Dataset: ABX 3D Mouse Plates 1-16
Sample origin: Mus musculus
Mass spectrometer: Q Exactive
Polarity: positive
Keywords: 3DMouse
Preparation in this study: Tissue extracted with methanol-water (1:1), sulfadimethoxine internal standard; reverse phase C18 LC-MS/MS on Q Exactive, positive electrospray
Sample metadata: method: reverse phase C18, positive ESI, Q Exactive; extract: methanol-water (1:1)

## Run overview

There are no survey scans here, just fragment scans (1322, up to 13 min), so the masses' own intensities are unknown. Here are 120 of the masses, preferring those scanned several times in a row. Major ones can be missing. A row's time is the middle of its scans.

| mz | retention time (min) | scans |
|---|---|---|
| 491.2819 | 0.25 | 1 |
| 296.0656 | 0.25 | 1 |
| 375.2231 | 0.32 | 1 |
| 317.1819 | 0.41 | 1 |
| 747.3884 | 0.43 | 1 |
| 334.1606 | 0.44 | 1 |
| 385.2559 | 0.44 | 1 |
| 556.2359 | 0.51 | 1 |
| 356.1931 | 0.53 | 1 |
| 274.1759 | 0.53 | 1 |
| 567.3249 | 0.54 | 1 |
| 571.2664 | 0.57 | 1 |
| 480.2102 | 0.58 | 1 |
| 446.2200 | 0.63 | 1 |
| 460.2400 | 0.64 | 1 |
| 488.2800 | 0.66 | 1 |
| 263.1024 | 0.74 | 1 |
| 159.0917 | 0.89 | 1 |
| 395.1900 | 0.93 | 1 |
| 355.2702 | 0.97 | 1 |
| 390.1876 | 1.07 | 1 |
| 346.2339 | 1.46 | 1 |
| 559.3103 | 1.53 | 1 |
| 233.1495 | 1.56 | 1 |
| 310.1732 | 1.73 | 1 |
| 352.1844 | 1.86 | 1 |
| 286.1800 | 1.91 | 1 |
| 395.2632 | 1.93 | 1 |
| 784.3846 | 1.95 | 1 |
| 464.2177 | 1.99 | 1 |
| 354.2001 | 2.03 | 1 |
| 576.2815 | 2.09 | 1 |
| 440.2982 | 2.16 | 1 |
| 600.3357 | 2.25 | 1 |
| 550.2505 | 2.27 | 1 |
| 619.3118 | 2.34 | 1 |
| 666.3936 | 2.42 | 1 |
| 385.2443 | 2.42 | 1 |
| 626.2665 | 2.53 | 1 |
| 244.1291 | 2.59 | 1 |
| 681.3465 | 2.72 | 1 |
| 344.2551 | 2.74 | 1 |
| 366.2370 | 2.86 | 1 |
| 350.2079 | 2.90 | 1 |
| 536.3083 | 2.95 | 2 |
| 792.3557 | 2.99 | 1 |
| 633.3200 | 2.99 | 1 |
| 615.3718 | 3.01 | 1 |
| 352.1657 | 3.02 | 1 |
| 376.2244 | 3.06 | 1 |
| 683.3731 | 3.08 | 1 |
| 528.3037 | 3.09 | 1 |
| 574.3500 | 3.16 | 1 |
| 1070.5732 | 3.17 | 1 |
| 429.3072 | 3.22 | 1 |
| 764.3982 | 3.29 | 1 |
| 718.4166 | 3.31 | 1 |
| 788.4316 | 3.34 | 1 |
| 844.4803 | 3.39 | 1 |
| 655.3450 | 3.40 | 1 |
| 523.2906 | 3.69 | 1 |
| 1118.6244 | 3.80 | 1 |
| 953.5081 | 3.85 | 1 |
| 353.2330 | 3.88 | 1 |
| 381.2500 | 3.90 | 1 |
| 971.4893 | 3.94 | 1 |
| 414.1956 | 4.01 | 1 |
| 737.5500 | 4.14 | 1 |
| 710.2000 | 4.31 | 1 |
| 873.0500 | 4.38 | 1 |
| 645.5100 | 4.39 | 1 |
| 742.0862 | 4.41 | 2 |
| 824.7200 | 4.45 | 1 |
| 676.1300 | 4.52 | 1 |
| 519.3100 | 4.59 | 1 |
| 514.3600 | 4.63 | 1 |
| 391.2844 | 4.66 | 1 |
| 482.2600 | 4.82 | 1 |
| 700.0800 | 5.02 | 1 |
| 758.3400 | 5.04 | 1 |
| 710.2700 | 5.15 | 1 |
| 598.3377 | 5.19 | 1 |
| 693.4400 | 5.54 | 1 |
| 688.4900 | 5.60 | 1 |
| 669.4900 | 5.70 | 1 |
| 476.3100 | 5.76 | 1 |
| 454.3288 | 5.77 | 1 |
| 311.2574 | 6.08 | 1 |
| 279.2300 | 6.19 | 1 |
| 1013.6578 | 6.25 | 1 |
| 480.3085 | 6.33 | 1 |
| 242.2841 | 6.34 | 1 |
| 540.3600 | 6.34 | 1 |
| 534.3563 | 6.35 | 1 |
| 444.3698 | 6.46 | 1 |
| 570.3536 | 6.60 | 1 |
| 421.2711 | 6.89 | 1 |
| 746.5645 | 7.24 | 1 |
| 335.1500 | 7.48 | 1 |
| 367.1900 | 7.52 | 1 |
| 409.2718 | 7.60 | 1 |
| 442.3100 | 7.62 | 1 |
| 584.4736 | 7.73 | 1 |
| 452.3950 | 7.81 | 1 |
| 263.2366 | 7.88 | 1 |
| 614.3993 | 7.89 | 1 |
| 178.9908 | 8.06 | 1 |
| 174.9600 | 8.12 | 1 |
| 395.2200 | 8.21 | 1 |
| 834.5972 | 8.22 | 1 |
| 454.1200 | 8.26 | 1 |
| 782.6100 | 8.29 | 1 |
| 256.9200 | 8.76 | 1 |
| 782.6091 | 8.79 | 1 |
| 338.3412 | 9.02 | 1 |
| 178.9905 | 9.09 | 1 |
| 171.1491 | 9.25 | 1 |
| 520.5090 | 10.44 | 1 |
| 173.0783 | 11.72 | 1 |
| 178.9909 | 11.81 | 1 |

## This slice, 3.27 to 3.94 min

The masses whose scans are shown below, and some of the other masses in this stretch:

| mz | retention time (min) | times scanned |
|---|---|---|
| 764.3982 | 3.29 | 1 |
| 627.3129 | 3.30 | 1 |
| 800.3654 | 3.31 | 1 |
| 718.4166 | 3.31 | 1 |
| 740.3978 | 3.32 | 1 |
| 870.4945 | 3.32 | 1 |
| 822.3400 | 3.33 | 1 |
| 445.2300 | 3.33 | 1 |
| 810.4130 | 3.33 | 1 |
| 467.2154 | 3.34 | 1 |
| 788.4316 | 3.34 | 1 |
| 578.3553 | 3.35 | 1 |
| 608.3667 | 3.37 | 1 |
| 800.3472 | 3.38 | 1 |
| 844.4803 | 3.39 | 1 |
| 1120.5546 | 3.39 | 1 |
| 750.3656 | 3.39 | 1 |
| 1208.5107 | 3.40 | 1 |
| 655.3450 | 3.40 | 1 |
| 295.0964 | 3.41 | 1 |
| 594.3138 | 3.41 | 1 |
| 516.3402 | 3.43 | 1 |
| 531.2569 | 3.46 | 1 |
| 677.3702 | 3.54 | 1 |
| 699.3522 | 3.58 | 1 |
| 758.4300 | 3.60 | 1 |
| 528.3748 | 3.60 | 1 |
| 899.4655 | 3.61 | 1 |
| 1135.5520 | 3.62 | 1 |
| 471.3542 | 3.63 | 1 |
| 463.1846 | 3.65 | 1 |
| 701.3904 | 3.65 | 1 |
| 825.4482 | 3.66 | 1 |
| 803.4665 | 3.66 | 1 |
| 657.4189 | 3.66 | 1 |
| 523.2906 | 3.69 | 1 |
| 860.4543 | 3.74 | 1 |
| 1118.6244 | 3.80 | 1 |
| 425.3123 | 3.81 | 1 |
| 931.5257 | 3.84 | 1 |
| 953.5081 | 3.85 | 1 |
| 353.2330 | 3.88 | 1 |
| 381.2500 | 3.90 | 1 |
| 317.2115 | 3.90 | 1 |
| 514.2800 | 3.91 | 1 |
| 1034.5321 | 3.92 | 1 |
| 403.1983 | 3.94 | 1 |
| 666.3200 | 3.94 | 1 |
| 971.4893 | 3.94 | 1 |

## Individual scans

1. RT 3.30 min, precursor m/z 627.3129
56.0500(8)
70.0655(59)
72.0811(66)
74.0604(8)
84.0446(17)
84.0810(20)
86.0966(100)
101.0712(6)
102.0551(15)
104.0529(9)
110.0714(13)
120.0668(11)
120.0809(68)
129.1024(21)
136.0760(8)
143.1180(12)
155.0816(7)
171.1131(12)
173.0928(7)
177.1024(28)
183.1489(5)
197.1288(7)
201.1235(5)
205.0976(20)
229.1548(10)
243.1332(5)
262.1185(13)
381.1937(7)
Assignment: Small ions: 171.1131 C8H15N2O2+, 155.0816 C7H11N2O2+, 143.1180 C7H15N2O+, 136.0760 C8H10NO+, 120.0809 C8H10N+, 110.0714 C5H8N3+, 102.0551 C4H8NO2+, 101.0712 C4H9N2O+, 86.0966 C5H12N+, 84.0810 C5H10N+, 84.0446 C4H6NO+, 74.0604 C3H8NO+, 72.0811 C4H10N+, 70.0655 C4H8N+, 56.0500 C3H6N+. Possible markers: 120.0809 (phenylalanine immonium), 86.0966 (leucine or isoleucine immonium), 84.0810 (lysine or pipecolate immonium). No formula scored well. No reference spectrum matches.

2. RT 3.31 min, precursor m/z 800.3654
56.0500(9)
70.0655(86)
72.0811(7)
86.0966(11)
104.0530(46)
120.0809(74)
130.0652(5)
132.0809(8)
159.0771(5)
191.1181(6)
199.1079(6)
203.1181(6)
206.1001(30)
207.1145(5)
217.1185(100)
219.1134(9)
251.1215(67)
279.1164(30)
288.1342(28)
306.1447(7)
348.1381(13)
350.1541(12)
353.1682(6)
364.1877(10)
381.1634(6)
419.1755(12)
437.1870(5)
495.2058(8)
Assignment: Likely formula C38H53N7O10S ([M+H]+, ion C38H54N7O10S+).
Annotated peaks:
  56.0500 C3H6N+
  70.0655 C4H8N+
  72.0811 C4H10N+
  86.0966 C5H12N+
  104.0530 C4H10NS+
  120.0809 C8H10N+
  130.0652 C9H8N+
  132.0809 C9H10N+
  159.0771 C6H11N2O3+
  191.1181 C11H15N2O+
  199.1079 C9H15N2O3+
  203.1181 C12H15N2O+
  217.1185 C9H17N2O4+
  219.1134 C12H15N2O2+
  251.1215 C13H19N2OS+
  306.1447 C15H20N3O4+

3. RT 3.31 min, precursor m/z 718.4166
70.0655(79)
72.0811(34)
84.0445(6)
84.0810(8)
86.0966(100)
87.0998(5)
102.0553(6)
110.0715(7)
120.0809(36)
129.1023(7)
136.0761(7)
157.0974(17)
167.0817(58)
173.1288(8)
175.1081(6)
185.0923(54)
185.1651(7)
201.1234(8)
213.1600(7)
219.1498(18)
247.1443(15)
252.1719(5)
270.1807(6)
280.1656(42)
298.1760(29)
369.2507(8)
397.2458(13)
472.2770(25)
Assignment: Likely formula C35H55N7O9 ([M+H]+, ion C35H56N7O9+).
Annotated peaks:
  70.0655 C4H8N+
  72.0811 C4H10N+
  84.0445 C4H6NO+
  84.0810 C5H10N+
  86.0966 C5H12N+
  102.0553 C4H8NO2+
  110.0715 C5H8N3+
  120.0809 C8H10N+
  136.0761 C8H10NO+
  157.0974 C7H13N2O2+
  167.0817 C8H11N2O2+
  173.1288 C8H17N2O2+
  175.1081 C7H15N2O3+
  185.0923 C8H13N2O3+
  185.1651 C10H21N2O+
  201.1234 C9H17N2O3+
  213.1600 C11H21N2O2+
  219.1498 C13H19N2O+
  247.1443 C14H19N2O2+
  252.1719 C13H22N3O2+
  270.1807 C13H24N3O3+
  280.1656 C14H22N3O3+
  298.1760 C14H24N3O4+
  369.2507 C18H33N4O4+
  397.2458 C19H33N4O5+
  472.2770 C21H38N5O7+

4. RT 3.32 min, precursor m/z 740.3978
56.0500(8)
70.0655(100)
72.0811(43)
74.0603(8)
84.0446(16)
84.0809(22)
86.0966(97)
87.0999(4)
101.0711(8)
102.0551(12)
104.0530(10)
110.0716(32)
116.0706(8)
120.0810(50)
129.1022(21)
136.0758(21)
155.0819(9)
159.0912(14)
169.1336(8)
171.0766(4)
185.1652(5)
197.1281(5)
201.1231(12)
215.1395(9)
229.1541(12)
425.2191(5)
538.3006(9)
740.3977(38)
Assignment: Comes out with scan 3, and together they fit one molecule, C35H55N7O9, as [M+H]+ there and [M+Na]+ here. So this ion is probably C35H55N7NaO9+.
Annotated peaks:
  56.0500 C3H6N+
  70.0655 C4H8N+
  72.0811 C4H10N+
  74.0603 C3H8NO+
  84.0446 C4H6NO+
  84.0809 C5H10N+
  86.0966 C5H12N+
  101.0711 C4H9N2O+
  102.0551 C4H8NO2+
  110.0716 C5H8N3+
  116.0706 C5H10NO2+
  120.0810 C8H10N+
  136.0758 C8H10NO+
  155.0819 C7H11N2O2+
  159.0912 C10H11N2+
  169.1336 C9H17N2O+
  171.0766 C7H11N2O3+
  185.1652 C10H21N2O+
  197.1281 C10H17N2O2+
  201.1231 C9H17N2O3+
  215.1395 C10H19N2O3+
  229.1541 C11H21N2O3+
  740.3977 precursor

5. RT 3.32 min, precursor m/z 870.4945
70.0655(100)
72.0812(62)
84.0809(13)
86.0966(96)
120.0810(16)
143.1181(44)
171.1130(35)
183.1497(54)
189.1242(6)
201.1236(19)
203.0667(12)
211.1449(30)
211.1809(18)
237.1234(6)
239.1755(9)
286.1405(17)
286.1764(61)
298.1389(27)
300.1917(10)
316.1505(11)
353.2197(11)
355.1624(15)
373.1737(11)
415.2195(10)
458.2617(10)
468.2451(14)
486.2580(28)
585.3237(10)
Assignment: Small ions: 171.1130 C8H15N2O2+, 143.1181 C7H15N2O+, 120.0810 C8H10N+, 86.0966 C5H12N+, 84.0809 C5H10N+, 72.0812 C4H10N+, 70.0655 C4H8N+. Possible markers: 120.0810 (phenylalanine immonium), 86.0966 (leucine or isoleucine immonium), 70.0655 (proline immonium). No formula scored well. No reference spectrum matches.

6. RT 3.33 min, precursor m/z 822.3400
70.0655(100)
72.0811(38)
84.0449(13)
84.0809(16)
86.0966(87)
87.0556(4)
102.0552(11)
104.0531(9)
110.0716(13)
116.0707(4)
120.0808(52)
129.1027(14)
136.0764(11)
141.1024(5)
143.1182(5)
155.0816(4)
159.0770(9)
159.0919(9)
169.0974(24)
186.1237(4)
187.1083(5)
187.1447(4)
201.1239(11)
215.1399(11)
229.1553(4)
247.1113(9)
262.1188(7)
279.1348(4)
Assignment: Small ions: 169.0974 C8H13N2O2+, 159.0919 C10H11N2+, 159.0770 C6H11N2O3+, 143.1182 C7H15N2O+, 136.0764 C8H10NO+, 120.0808 C8H10N+, 110.0716 C5H8N3+, 102.0552 C4H8NO2+, 86.0966 C5H12N+, 84.0809 C5H10N+, 84.0449 C4H6NO+, 72.0811 C4H10N+, 70.0655 C4H8N+. Possible markers: 120.0808 (phenylalanine immonium), 86.0966 (leucine or isoleucine immonium), 84.0809 (lysine or pipecolate immonium). No formula scored well. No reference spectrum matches.

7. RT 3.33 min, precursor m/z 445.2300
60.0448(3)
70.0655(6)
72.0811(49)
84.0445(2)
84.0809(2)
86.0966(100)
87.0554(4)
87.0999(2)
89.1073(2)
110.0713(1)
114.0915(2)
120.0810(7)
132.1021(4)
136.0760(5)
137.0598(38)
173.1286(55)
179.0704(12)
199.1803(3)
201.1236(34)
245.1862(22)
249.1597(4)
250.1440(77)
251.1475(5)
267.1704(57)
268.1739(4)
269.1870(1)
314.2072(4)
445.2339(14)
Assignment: Small ions: 173.1286 C8H17N2O2+, 120.0810 C8H10N+, 86.0966 C5H12N+, 72.0811 C4H10N+, 70.0655 C4H8N+. Possible markers: 86.0966 (leucine or isoleucine immonium). Candidate ion formulas, none certain: C19H33N4O8+ 0.12. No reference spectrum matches.

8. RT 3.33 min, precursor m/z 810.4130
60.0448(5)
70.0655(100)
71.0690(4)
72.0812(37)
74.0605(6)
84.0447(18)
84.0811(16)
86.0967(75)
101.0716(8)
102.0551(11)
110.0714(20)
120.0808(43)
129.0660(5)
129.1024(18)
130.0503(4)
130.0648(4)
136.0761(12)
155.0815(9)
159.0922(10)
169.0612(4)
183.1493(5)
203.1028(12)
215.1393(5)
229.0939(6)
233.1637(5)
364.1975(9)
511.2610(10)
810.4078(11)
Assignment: Likely formula C37H57N9O10 ([M+Na]+, ion C37H57N9NaO10+). This ion alone may not settle the call.
Annotated peaks:
  60.0448 C2H6NO+
  70.0655 C4H8N+
  72.0812 C4H10N+
  74.0605 C3H8NO+
  84.0447 C4H6NO+
  84.0811 C5H10N+
  86.0967 C5H12N+
  101.0716 C4H9N2O+
  102.0551 C4H8NO2+
  110.0714 C5H8N3+
  120.0808 C8H10N+
  129.0660 C5H9N2O2+
  130.0503 C5H8NO3+
  136.0761 C8H10NO+
  155.0815 C7H11N2O2+
  159.0922 C10H11N2+
  169.0612 C7H9N2O3+
  183.1493 C10H19N2O+
  215.1393 C10H19N2O3+
  810.4078 precursor

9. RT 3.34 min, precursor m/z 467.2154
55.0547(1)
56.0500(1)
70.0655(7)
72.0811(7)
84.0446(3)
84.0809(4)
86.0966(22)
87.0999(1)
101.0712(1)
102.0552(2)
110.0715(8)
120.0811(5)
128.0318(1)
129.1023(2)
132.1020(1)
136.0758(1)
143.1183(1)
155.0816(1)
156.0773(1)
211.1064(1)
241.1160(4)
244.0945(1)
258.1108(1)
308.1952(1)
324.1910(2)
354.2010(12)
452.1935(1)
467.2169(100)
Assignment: Tentatively JBIR-94, COc1cc(CCC(=O)NCCCCNC(=O)CCc2ccc(O)c(OC)c2)ccc1O (C24H32N2O6, [M+Na]+). This ion alone may not settle the call.
Annotated peaks:
  55.0547 C4H7+
  70.0655 C4H8N+
  72.0811 C4H10N+
  84.0446 C4H6NO+
  84.0809 C5H10N+
  86.0966 C5H12N+
  102.0552 C4H8NO2+
  120.0811 C8H10N+
  132.1020 C6H14NO2+
  136.0758 C8H10NO+
  143.1183 C7H15N2O+
  155.0816 C7H11N2O2+
  211.1064 C8H16N2NaO3+
  241.1160 C9H18N2NaO4+
  244.0945 C12H15NNaO3+
  258.1108 C13H17NNaO3+
  467.2169 precursor

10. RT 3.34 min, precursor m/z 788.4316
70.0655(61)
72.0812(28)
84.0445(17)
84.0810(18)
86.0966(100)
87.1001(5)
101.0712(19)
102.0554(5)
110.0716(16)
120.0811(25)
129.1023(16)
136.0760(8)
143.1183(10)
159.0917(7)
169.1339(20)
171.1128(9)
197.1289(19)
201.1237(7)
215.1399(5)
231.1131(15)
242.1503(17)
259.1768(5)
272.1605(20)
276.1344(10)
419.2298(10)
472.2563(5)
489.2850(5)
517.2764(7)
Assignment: Comes out with scan 8, and together they fit one molecule, C37H57N9O10, as [M+Na]+ there and [M+H]+ here. The ion is then C37H58N9O10+.
Annotated peaks:
  70.0655 C4H8N+
  72.0812 C4H10N+
  84.0445 C4H6NO+
  84.0810 C5H10N+
  86.0966 C5H12N+
  101.0712 C4H9N2O+
  102.0554 C4H8NO2+
  110.0716 C5H8N3+
  120.0811 C8H10N+
  136.0760 C8H10NO+
  143.1183 C7H15N2O+
  159.0917 C10H11N2+
  169.1339 C9H17N2O+
  171.1128 C8H15N2O2+
  197.1289 C10H17N2O2+
  201.1237 C9H17N2O3+
  215.1399 C10H19N2O3+
  231.1131 C13H15N2O2+
  242.1503 C11H20N3O3+
  259.1768 C11H23N4O3+
  272.1605 C12H22N3O4+
  276.1344 C14H18N3O3+

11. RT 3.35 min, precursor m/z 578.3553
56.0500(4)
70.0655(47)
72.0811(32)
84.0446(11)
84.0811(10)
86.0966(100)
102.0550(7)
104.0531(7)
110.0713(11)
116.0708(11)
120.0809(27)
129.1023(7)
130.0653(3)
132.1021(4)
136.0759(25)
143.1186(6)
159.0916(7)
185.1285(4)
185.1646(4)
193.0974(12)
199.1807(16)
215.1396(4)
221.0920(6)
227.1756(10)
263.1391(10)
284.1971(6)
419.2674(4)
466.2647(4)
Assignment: Ion formula probably C27H49N5NaO7+. This ion alone may not settle the call.
Annotated peaks:
  56.0500 C3H6N+
  70.0655 C4H8N+
  72.0811 C4H10N+
  84.0446 C4H6NO+
  84.0811 C5H10N+
  86.0966 C5H12N+
  102.0550 C4H8NO2+
  110.0713 C5H8N3+
  116.0708 C5H10NO2+
  120.0809 C8H10N+
  132.1021 C6H14NO2+
  136.0759 C8H10NO+
  143.1186 C7H15N2O+
  159.0916 C10H11N2+
  185.1285 C9H17N2O2+
  185.1646 C10H21N2O+
  193.0974 C10H13N2O2+
  199.1807 C11H23N2O+
  215.1396 C10H19N2O3+
  221.0920 C11H13N2O3+
  227.1756 C12H23N2O2+
  263.1391 C14H19N2O3+
  284.1971 C14H26N3O3+

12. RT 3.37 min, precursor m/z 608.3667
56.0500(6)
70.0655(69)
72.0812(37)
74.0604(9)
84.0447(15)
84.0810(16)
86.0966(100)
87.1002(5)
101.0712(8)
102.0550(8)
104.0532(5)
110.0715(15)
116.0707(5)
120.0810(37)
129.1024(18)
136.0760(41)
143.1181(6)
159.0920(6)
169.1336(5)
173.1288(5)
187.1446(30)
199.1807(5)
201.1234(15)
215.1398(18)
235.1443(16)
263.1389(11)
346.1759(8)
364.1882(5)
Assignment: Small ions: 159.0920 C10H11N2+, 143.1181 C7H15N2O+, 136.0760 C8H10NO+, 120.0810 C8H10N+, 116.0707 C5H10NO2+, 110.0715 C5H8N3+, 102.0550 C4H8NO2+, 101.0712 C4H9N2O+, 86.0966 C5H12N+, 84.0810 C5H10N+, 84.0447 C4H6NO+, 74.0604 C3H8NO+, 72.0812 C4H10N+, 70.0655 C4H8N+, 56.0500 C3H6N+. Possible markers: 136.0760 (tyrosine immonium), 120.0810 (phenylalanine immonium), 110.0715 (histidine immonium). No formula scored well. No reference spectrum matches.

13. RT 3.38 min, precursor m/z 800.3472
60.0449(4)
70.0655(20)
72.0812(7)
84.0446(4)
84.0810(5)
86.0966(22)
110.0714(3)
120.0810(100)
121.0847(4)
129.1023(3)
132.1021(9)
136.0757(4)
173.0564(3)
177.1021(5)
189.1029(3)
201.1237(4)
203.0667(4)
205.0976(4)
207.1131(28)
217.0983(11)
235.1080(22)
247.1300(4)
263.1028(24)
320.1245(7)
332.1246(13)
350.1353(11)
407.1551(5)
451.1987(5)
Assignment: Likely formula C37H49N7O13 ([M+H]+, ion C37H50N7O13+).
Annotated peaks:
  70.0655 C4H8N+
  72.0812 C4H10N+
  84.0810 C5H10N+
  86.0966 C5H12N+
  120.0810 C8H10N+
  132.1021 C6H14NO2+
  177.1021 C10H13N2O+
  203.0667 C7H11N2O5+
  205.0976 C11H13N2O2+
  207.1131 C11H15N2O2+
  217.0983 C12H13N2O2+
  235.1080 C12H15N2O3+
  263.1028 C13H15N2O4+

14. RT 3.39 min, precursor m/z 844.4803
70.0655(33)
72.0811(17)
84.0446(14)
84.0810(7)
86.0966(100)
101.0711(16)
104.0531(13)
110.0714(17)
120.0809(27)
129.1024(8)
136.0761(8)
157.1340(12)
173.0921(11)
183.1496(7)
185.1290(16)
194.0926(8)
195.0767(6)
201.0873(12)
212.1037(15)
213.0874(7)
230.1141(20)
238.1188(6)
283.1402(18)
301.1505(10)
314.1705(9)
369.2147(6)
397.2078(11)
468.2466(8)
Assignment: Small ions: 173.0921 C7H13N2O3+, 157.1340 C8H17N2O+, 136.0761 C8H10NO+, 120.0809 C8H10N+, 110.0714 C5H8N3+, 101.0711 C4H9N2O+, 86.0966 C5H12N+, 84.0810 C5H10N+, 84.0446 C4H6NO+, 72.0811 C4H10N+, 70.0655 C4H8N+. Possible markers: 120.0809 (phenylalanine immonium), 110.0714 (histidine immonium), 86.0966 (leucine or isoleucine immonium). No formula scored well. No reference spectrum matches.

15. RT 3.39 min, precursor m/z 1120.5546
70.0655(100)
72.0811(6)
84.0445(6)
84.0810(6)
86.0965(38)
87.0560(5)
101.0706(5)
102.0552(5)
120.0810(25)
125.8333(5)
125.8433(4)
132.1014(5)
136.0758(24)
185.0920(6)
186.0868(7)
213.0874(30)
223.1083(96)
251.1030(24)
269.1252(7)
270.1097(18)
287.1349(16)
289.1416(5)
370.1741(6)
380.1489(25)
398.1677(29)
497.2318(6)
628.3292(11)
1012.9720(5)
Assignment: Small ions: 136.0758 C8H10NO+, 120.0810 C8H10N+, 102.0552 C4H8NO2+, 101.0706 C4H9N2O+, 86.0965 C5H12N+, 84.0810 C5H10N+, 84.0445 C4H6NO+, 72.0811 C4H10N+, 70.0655 C4H8N+. Possible markers: 136.0758 (tyrosine immonium), 120.0810 (phenylalanine immonium), 86.0965 (leucine or isoleucine immonium). No formula scored well. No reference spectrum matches.

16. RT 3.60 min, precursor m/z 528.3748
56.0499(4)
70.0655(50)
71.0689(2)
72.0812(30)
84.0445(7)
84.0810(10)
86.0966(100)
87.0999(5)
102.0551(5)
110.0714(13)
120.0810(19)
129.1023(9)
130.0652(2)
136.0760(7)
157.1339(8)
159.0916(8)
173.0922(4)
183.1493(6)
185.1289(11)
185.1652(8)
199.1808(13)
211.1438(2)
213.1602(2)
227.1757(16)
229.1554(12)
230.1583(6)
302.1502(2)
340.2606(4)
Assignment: Likely formula C26H49N5O6 ([M+H]+, ion C26H50N5O6+).
Annotated peaks:
  56.0499 C3H6N+
  70.0655 C4H8N+
  72.0812 C4H10N+
  84.0445 C4H6NO+
  84.0810 C5H10N+
  86.0966 C5H12N+
  102.0551 C4H8NO2+
  110.0714 C5H8N3+
  120.0810 C8H10N+
  136.0760 C8H10NO+
  157.1339 C8H17N2O+
  159.0916 C10H11N2+
  183.1493 C10H19N2O+
  185.1289 C9H17N2O2+
  185.1652 C10H21N2O+
  199.1808 C11H23N2O+
  227.1757 C12H23N2O2+
  229.1554 C11H21N2O3+

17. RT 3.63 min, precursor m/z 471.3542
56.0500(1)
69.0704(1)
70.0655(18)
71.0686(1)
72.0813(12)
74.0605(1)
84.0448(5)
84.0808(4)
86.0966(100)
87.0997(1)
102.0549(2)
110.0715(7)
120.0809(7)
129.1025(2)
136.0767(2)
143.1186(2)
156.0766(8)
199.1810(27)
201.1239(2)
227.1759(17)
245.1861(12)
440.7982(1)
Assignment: The ion is C24H47N4O5+.
Annotated peaks:
  70.0655 C4H8N+
  72.0813 C4H10N+
  84.0448 C4H6NO+
  84.0808 C5H10N+
  86.0966 C5H12N+
  110.0715 C5H8N3+
  120.0809 C8H10N+
  156.0766 C6H10N3O2+
  199.1810 C11H23N2O+
  227.1759 C12H23N2O2+
  245.1861 C12H25N2O3+

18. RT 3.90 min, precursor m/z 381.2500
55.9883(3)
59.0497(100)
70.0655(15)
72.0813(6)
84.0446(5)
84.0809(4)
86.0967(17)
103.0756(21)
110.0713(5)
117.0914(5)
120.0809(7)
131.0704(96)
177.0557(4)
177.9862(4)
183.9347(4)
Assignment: Candidate ion formulas, none certain: C19H33N4O4+ 0.65. If right, neutral C19H32N4O4, [M+H]+. Under C19H33N4O4+: fragment formulas: 131.0704 C6H11O3+, 120.0809 C8H10N+, 117.0914 C6H13O2+, 110.0713 C5H8N3+, 103.0756 C5H11O2+, 86.0967 C5H12N+, 84.0446 C4H6NO+, 72.0813 C4H10N+, 70.0655 C4H8N+, 59.0497 C3H7O+. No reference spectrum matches.

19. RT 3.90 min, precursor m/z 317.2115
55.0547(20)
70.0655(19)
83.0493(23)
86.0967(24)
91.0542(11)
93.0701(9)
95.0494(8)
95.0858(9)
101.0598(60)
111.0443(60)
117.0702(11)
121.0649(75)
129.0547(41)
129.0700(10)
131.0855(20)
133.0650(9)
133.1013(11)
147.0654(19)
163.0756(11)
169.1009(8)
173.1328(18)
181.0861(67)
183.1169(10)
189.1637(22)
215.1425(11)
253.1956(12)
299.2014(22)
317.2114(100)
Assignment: Losses from the precursor: H2O to 299.2014, CH2O2 + H2O to 253.1956. Small ions: 173.1328 C13H17+, 169.1009 C13H13+, 133.1013 C10H13+, 131.0855 C10H11+, 129.0700 C10H9+, 129.0547 C6H9O3+, 121.0649 C8H9O+, 117.0702 C9H9+, 111.0443 C6H7O2+, 101.0598 C5H9O2+, 95.0858 C7H11+, 95.0494 C6H7O+, 93.0701 C7H9+, 91.0542 C7H7+, 86.0967 C5H12N+, 83.0493 C5H7O+, 70.0655 C4H8N+, 55.0547 C4H7+. Possible markers: 86.0967 (leucine or isoleucine immonium), 70.0655 (proline immonium). No formula scored well. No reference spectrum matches.

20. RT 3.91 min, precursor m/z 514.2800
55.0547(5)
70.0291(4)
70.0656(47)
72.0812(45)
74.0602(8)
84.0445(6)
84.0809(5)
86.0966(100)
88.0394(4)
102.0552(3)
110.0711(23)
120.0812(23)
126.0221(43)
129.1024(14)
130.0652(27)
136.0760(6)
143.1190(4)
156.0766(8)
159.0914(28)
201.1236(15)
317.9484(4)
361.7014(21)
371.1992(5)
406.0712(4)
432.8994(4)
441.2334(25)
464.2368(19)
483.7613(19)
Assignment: Small ions: 159.0914 C10H11N2+, 156.0766 C6H10N3O2+, 136.0760 C8H10NO+, 130.0652 C9H8N+, 120.0812 C8H10N+, 110.0711 C5H8N3+, 86.0966 C5H12N+, 84.0809 C5H10N+, 84.0445 C4H6NO+, 74.0602 C3H8NO+, 72.0812 C4H10N+, 70.0656 C4H8N+, 55.0547 C4H7+. Possible markers: 159.0914 (tryptophan immonium), 130.0652 (indole methylene), 120.0812 (phenylalanine immonium). No formula scored well. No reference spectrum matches.

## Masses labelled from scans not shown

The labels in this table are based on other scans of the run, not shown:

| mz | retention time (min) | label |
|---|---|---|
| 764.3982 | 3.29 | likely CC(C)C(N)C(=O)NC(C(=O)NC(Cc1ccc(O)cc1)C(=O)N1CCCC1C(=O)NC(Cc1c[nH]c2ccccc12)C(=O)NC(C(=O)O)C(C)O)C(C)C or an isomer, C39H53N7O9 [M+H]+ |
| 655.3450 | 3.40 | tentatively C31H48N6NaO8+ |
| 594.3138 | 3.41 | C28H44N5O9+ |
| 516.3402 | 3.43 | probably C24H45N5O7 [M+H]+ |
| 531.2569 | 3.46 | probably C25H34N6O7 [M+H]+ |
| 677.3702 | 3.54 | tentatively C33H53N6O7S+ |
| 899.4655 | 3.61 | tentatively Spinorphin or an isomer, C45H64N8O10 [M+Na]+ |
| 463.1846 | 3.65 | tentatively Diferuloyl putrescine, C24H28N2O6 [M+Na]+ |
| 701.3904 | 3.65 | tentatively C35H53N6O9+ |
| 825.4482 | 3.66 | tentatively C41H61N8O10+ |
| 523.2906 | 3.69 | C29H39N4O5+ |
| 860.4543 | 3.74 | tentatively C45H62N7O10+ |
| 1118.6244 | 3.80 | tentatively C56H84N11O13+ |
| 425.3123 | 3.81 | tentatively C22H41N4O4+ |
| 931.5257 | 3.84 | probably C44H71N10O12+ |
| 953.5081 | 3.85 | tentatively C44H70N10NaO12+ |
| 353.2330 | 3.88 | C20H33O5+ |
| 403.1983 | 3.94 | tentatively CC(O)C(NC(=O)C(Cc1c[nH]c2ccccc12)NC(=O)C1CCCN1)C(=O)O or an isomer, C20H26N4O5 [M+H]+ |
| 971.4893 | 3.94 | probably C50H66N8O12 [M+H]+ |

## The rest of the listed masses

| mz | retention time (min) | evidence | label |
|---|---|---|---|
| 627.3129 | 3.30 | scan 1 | not assigned |
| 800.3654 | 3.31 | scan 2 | probably C38H53N7O10S [M+H]+ |
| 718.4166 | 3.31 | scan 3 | probably C35H55N7O9 [M+H]+ |
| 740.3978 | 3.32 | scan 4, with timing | probably [M+Na]+ of the molecule that gives 718.4166 (C35H55N7O9) |
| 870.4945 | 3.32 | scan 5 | not assigned |
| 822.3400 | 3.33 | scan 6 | not assigned |
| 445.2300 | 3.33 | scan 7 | not assigned |
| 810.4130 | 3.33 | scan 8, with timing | probably [M+Na]+ of the molecule that gives 788.4316 (C37H57N9O10) |
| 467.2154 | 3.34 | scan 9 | tentatively JBIR-94, C24H32N2O6 [M+Na]+ |
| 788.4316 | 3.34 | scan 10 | probably C37H57N9O10 [M+H]+ |
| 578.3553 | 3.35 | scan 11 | tentatively C27H49N5NaO7+ |
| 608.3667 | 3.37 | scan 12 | not assigned |
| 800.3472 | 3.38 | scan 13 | probably C37H49N7O13 [M+H]+ |
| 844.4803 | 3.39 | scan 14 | not assigned |
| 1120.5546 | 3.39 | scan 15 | not assigned |
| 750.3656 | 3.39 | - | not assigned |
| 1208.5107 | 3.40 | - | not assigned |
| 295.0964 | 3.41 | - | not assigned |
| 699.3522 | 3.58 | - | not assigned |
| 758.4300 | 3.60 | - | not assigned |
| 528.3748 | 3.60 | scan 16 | probably C26H49N5O6 [M+H]+ |
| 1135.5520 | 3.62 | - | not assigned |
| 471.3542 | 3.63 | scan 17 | C24H47N4O5+ |
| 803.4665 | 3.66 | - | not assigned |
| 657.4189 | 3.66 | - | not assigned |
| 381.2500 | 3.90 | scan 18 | not assigned |
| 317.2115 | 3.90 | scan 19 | not assigned |
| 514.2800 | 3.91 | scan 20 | not assigned |
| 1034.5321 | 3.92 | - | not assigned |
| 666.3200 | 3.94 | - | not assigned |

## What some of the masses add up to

- At 3.31 min, 2 masses probably come from one molecule, C35H55N7O9: 718.4166 [M+H]+ and 740.3978 [M+Na]+.
- At 3.34 min, 2 masses probably come from one molecule, C37H57N9O10: 788.4316 [M+H]+ and 810.4130 [M+Na]+.